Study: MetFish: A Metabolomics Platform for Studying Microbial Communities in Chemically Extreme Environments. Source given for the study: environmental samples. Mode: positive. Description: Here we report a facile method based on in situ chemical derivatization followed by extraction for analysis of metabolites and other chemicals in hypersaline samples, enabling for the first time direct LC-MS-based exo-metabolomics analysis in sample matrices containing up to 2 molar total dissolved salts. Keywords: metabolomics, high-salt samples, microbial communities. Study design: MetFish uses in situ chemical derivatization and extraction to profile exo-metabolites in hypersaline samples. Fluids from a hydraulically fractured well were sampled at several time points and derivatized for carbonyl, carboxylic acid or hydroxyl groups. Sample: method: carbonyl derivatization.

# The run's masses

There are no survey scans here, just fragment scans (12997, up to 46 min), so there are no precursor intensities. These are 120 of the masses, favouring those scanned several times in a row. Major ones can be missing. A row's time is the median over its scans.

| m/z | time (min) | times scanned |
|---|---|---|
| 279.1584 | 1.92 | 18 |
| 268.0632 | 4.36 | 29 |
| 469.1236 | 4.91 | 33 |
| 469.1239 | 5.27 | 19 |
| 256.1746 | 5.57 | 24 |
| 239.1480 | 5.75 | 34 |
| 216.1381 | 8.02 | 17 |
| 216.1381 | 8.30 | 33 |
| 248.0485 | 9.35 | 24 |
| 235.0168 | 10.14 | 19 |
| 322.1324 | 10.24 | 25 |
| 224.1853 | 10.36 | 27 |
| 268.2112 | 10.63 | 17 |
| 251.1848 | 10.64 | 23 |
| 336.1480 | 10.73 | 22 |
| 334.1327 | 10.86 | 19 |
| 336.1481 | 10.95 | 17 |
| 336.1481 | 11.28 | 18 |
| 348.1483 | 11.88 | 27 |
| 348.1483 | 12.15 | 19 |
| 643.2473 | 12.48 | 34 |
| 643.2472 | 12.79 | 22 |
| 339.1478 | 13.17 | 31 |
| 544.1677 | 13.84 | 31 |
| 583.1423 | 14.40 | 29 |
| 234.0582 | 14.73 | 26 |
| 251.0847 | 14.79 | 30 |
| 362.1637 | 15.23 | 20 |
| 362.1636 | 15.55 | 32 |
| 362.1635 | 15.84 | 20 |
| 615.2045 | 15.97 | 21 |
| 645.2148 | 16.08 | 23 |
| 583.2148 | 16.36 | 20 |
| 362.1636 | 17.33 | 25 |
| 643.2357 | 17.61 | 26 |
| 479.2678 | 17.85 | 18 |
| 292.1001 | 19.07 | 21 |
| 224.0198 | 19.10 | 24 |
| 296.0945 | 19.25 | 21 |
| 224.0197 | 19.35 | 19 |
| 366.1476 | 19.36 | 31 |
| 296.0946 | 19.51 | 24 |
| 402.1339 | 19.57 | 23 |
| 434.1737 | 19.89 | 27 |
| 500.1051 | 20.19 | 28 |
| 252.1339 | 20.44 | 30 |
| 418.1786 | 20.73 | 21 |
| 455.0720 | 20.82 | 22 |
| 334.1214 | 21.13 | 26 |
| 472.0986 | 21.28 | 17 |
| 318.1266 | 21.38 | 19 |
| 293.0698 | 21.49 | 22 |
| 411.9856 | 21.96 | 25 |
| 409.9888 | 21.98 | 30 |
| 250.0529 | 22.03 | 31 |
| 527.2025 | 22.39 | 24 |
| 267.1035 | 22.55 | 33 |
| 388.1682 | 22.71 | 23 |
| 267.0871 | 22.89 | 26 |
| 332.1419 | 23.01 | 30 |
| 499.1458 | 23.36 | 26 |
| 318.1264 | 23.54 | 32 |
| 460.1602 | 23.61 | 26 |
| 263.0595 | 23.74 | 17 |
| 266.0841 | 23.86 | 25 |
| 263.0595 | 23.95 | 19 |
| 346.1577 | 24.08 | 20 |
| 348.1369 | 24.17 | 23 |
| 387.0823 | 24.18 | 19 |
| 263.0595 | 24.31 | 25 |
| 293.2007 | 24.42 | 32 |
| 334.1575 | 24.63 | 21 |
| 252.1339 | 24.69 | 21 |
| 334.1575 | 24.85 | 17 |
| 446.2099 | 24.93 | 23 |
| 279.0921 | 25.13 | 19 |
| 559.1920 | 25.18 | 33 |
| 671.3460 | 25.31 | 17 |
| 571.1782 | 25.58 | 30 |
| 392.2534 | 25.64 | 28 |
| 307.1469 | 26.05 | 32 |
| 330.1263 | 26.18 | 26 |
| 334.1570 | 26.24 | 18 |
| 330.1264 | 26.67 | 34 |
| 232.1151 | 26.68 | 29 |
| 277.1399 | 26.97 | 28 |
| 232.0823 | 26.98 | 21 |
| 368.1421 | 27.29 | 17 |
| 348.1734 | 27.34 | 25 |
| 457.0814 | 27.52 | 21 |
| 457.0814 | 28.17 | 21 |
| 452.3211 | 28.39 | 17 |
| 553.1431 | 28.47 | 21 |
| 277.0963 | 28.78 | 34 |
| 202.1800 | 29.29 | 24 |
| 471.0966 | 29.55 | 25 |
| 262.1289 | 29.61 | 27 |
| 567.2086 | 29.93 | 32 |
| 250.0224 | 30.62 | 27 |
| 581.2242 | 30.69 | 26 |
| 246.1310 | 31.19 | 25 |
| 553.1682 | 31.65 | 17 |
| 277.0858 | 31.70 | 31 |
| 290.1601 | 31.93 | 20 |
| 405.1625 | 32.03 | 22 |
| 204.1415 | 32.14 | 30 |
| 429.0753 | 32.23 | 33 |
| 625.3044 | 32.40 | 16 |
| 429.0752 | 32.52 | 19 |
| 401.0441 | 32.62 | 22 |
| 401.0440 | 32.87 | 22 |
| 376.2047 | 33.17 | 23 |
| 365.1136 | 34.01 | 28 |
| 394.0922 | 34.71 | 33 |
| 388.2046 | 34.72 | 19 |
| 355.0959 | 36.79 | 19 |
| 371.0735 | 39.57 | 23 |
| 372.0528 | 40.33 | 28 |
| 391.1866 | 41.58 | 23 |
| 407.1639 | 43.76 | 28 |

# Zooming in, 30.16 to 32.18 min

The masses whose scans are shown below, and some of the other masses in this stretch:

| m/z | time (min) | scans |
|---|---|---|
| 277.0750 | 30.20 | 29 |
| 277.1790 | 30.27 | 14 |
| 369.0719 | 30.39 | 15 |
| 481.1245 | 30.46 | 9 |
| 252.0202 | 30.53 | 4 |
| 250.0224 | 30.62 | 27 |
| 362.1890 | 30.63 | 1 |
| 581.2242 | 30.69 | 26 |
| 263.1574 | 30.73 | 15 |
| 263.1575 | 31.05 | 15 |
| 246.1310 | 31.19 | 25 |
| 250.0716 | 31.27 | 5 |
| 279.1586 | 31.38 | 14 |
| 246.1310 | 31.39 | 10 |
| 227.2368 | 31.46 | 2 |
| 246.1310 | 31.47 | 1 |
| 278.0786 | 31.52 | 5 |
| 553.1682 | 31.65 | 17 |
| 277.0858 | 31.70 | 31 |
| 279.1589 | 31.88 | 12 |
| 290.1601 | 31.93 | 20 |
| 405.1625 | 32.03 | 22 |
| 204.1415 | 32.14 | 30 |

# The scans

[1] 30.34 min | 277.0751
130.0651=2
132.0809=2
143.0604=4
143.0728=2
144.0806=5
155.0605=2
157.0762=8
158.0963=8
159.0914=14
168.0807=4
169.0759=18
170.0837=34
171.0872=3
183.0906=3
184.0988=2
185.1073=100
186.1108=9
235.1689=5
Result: Probably not a sample metabolite as such: calcium adduct ion, CaC14H13N4+.

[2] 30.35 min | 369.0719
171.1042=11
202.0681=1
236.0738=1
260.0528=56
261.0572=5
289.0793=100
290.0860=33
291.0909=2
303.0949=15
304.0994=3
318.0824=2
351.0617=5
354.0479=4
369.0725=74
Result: Best ion formula, uncertain: C19H17N2O2S2+.
Chance of each structure for C19H16N2O2S2 [M+H]+:
11% CN(C)c1cccc2c(S(=O)(=O)c3nc4ccccc4s3)cccc12 (in silico)
89% not listed
Fragment ions:
260.0528 C17H10NS+
289.0793 C18H13N2S+
303.0949 C19H15N2S+
351.0617 C19H15N2OS2+
369.0725 C19H17N2O2S2+ (precursor)

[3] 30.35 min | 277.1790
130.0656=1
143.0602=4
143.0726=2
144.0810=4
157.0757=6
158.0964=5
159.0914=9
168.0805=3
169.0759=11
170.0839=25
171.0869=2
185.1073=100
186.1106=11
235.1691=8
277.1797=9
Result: The ion is C17H25O3+. A better scan would help confirm this. Much of the strong signal is not assigned to this ion.

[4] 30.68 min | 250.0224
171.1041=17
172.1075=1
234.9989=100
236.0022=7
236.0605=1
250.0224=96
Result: C12H13BrN+; most likely C12H12BrN as [M+H]+. No structure assigned.

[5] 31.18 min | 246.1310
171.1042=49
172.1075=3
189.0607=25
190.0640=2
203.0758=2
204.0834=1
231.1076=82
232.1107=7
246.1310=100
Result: C15H20NS+; most likely C15H19NS as [M+H]+. No structure assigned. Class: Naphthalenes.

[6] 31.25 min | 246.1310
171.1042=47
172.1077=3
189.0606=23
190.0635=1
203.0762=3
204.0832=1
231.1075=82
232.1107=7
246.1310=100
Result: C15H20NS+; most likely C15H19NS as [M+H]+. No structure assigned.

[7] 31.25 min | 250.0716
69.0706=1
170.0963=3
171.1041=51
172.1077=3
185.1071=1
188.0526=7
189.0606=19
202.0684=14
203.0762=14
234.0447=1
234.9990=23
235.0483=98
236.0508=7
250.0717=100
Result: Level 4: C13H15NS2 | [M+H]+.
Fragment ions:
188.0526 C11H10NS+
202.0684 C12H12NS+
250.0717 C13H16NS2+ (precursor)

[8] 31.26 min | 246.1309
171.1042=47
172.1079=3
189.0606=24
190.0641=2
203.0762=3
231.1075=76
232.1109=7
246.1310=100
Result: C15H20NS+; most likely C15H19NS as [M+H]+. No structure assigned.

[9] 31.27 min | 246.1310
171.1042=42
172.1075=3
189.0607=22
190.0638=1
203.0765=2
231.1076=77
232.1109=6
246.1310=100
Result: C15H20NS+; most likely C15H19NS as [M+H]+. No structure assigned.

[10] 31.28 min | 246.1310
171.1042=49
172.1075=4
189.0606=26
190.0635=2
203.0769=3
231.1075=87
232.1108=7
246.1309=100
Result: C15H20NS+; most likely C15H19NS as [M+H]+. No structure assigned.

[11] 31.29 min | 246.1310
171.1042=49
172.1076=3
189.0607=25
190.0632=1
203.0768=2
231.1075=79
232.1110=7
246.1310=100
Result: C15H20NS+; most likely C15H19NS as [M+H]+. No structure assigned.

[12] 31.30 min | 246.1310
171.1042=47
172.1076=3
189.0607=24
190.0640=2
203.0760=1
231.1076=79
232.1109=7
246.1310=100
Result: C15H20NS+; most likely C15H19NS as [M+H]+. No structure assigned.

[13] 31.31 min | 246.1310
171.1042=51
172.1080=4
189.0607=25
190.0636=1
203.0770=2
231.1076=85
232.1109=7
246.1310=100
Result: C15H20NS+; most likely C15H19NS as [M+H]+. No structure assigned. Class: Naphthalenes.

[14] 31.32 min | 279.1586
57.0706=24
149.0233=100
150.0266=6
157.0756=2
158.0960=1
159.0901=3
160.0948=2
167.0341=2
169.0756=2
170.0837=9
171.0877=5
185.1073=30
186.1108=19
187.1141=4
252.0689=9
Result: C16H23O4+; most likely C16H22O4 as [M+H]+. No structure assigned. Class: Benzene and substituted derivatives.
Chance of each structure for C16H22O4 [M+H]+:
25% Dibutyl phthalate, CCCCOC(=O)c1ccccc1C(=O)OCCCC
19% Diisobutyl phthalate, CC(C)COC(=O)c1ccccc1C(=O)OCC(C)C
6% MEHP, CCCCC(CC)COC(=O)c1ccccc1C(=O)O
50% not listed
Fragment ions:
57.0706 C4H9+
149.0233 C8H5O3+

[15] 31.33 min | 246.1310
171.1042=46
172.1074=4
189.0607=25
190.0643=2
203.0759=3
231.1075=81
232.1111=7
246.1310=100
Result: C15H20NS+; most likely C15H19NS as [M+H]+. No structure assigned.

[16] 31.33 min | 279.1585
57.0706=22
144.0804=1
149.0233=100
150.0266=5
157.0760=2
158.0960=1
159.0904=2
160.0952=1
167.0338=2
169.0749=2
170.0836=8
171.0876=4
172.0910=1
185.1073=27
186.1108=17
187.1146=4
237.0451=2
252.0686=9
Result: C16H23O4+; most likely C16H22O4 as [M+H]+. No structure assigned.
Chance of each structure for C16H22O4 [M+H]+:
25% Dibutyl phthalate, CCCCOC(=O)c1ccccc1C(=O)OCCCC
19% Diisobutyl phthalate, CC(C)COC(=O)c1ccccc1C(=O)OCC(C)C
6% MEHP, CCCCC(CC)COC(=O)c1ccccc1C(=O)O
50% not listed
Fragment ions:
57.0706 C4H9+
149.0233 C8H5O3+

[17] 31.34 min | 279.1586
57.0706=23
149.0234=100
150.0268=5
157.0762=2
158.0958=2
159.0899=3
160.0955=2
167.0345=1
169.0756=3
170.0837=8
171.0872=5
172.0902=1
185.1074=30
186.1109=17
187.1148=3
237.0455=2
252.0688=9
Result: C16H23O4+; most likely C16H22O4 as [M+H]+. No structure assigned. Class: Benzene and substituted derivatives.
Chance of each structure for C16H22O4 [M+H]+:
25% Dibutyl phthalate, CCCCOC(=O)c1ccccc1C(=O)OCCCC
19% Diisobutyl phthalate, CC(C)COC(=O)c1ccccc1C(=O)OCC(C)C
6% MEHP, CCCCC(CC)COC(=O)c1ccccc1C(=O)O
50% not listed
Fragment ions:
57.0706 C4H9+
149.0234 C8H5O3+

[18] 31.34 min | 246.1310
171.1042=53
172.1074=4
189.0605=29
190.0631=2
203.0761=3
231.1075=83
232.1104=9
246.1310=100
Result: C15H20NS+; most likely C15H19NS as [M+H]+. No structure assigned.

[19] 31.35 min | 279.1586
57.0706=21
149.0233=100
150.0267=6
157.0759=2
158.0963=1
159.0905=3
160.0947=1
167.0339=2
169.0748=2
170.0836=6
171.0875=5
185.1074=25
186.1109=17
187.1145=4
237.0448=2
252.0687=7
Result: C16H23O4+; most likely C16H22O4 as [M+H]+. No structure assigned. Class: Benzene and substituted derivatives.
Chance of each structure for C16H22O4 [M+H]+:
25% Dibutyl phthalate, CCCCOC(=O)c1ccccc1C(=O)OCCCC
19% Diisobutyl phthalate, CC(C)COC(=O)c1ccccc1C(=O)OCC(C)C
6% MEHP, CCCCC(CC)COC(=O)c1ccccc1C(=O)O
50% not listed
Fragment ions:
57.0706 C4H9+
149.0233 C8H5O3+

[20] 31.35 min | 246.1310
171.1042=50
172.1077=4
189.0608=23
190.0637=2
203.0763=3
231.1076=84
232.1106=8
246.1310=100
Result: C15H20NS+; most likely C15H19NS as [M+H]+. No structure assigned.

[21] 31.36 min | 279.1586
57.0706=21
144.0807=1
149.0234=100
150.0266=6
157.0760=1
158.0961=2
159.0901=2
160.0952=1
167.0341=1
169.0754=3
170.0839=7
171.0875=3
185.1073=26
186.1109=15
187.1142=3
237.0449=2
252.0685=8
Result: C16H23O4+; most likely C16H22O4 as [M+H]+. No structure assigned.
Chance of each structure for C16H22O4 [M+H]+:
25% Dibutyl phthalate, CCCCOC(=O)c1ccccc1C(=O)OCCCC
19% Diisobutyl phthalate, CC(C)COC(=O)c1ccccc1C(=O)OCC(C)C
6% MEHP, CCCCC(CC)COC(=O)c1ccccc1C(=O)O
50% not listed
Fragment ions:
57.0706 C4H9+
149.0234 C8H5O3+

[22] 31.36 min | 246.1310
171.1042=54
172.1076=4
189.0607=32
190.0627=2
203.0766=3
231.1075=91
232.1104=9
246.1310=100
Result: C15H20NS+; most likely C15H19NS as [M+H]+. No structure assigned. Class: Naphthalenes.

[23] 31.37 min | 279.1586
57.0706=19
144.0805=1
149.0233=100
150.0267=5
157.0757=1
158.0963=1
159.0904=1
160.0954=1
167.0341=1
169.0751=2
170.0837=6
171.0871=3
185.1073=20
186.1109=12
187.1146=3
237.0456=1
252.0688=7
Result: C16H23O4+; most likely C16H22O4 as [M+H]+. No structure assigned.
Chance of each structure for C16H22O4 [M+H]+:
25% Dibutyl phthalate, CCCCOC(=O)c1ccccc1C(=O)OCCCC
19% Diisobutyl phthalate, CC(C)COC(=O)c1ccccc1C(=O)OCC(C)C
6% MEHP, CCCCC(CC)COC(=O)c1ccccc1C(=O)O
50% not listed
Fragment ions:
57.0706 C4H9+
149.0233 C8H5O3+

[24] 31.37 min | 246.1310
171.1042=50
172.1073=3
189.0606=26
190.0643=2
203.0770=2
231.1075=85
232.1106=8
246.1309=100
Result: C15H20NS+; most likely C15H19NS as [M+H]+. No structure assigned. Class: Naphthalenes.

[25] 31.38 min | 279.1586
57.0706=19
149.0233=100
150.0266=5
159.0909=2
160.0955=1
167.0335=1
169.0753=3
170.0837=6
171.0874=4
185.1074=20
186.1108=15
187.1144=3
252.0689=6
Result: C16H23O4+; most likely C16H22O4 as [M+H]+. No structure assigned.
Chance of each structure for C16H22O4 [M+H]+:
25% Dibutyl phthalate, CCCCOC(=O)c1ccccc1C(=O)OCCCC
19% Diisobutyl phthalate, CC(C)COC(=O)c1ccccc1C(=O)OCC(C)C
6% MEHP, CCCCC(CC)COC(=O)c1ccccc1C(=O)O
50% not listed
Fragment ions:
57.0706 C4H9+
149.0233 C8H5O3+

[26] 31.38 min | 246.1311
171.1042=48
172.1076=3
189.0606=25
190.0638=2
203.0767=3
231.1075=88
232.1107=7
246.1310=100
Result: C15H20NS+; most likely C15H19NS as [M+H]+. No structure assigned.

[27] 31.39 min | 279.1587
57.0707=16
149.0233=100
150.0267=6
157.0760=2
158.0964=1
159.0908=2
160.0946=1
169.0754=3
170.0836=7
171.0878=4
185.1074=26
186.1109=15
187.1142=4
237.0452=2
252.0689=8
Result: C16H23O4+; most likely C16H22O4 as [M+H]+. No structure assigned.
Chance of each structure for C16H22O4 [M+H]+:
25% Dibutyl phthalate, CCCCOC(=O)c1ccccc1C(=O)OCCCC
19% Diisobutyl phthalate, CC(C)COC(=O)c1ccccc1C(=O)OCC(C)C
6% MEHP, CCCCC(CC)COC(=O)c1ccccc1C(=O)O
50% not listed
Fragment ions:
57.0707 C4H9+
149.0233 C8H5O3+

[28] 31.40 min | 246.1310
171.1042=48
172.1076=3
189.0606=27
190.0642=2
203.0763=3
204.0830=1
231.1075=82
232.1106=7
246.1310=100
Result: C15H20NS+; most likely C15H19NS as [M+H]+. No structure assigned. Class: Naphthalenes.

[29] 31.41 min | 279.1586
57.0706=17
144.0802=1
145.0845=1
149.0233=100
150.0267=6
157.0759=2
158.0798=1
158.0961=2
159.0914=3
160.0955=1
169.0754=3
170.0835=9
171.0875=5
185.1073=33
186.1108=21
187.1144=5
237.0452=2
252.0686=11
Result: C16H23O4+; most likely C16H22O4 as [M+H]+. No structure assigned.
Chance of each structure for C16H22O4 [M+H]+:
25% Dibutyl phthalate, CCCCOC(=O)c1ccccc1C(=O)OCCCC
19% Diisobutyl phthalate, CC(C)COC(=O)c1ccccc1C(=O)OCC(C)C
6% MEHP, CCCCC(CC)COC(=O)c1ccccc1C(=O)O
50% not listed
Fragment ions:
57.0706 C4H9+
149.0233 C8H5O3+

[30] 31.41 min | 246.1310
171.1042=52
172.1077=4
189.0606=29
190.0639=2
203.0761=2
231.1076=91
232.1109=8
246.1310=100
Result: C15H20NS+; most likely C15H19NS as [M+H]+. No structure assigned.

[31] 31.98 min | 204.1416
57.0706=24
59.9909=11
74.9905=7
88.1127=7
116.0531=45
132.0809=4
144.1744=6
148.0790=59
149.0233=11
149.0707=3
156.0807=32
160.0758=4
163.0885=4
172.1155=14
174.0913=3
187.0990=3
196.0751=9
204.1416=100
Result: C10H22NOS+; most likely C10H21NOS as [M+H]+. No structure assigned.
Chance of each structure for C10H21NOS [M+H]+:
51% O-methyl N,N-dibutylcarbamothioate, CCCCN(CCCC)C(=S)OC
49% not listed
Fragment ions:
57.0706 C4H9+
59.9909 CH2NS+
74.9905 C2H3OS+
88.1127 C5H14N+
116.0531 C5H10NS+
144.1744 C9H22N+
148.0790 C6H14NOS+
172.1155 C9H18NS+
204.1416 C10H22NOS+ (precursor)

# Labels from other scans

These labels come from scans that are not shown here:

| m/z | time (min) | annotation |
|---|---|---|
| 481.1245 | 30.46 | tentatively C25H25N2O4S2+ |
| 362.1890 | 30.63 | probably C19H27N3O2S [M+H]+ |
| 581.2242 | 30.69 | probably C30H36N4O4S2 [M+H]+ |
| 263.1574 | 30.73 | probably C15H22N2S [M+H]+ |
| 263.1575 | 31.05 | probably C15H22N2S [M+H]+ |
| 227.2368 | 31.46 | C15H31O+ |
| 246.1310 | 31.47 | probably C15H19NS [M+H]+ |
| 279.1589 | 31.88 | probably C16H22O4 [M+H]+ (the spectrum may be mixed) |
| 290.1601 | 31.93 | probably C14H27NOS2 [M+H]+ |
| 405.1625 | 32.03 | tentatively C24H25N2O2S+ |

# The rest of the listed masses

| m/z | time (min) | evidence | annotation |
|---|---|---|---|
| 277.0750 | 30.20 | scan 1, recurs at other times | probably a calcium adduct ion (perhaps background, or a peak's tail) |
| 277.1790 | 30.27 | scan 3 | probably C17H25O3+ (the spectrum may be mixed) |
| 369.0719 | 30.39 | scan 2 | tentatively C19H17N2O2S2+ |
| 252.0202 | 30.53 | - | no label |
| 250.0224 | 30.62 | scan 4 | probably C12H12BrN [M+H]+ |
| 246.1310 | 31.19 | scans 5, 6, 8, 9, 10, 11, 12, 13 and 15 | probably C15H19NS [M+H]+ |
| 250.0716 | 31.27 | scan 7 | probably C13H15NS2 [M+H]+ |
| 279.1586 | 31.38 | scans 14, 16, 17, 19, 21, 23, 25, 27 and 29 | probably C16H22O4 [M+H]+ |
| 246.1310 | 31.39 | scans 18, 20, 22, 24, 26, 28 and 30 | probably C15H19NS [M+H]+ |
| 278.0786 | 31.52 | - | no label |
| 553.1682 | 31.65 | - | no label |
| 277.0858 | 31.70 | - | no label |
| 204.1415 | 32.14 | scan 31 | probably C10H21NOS [M+H]+ |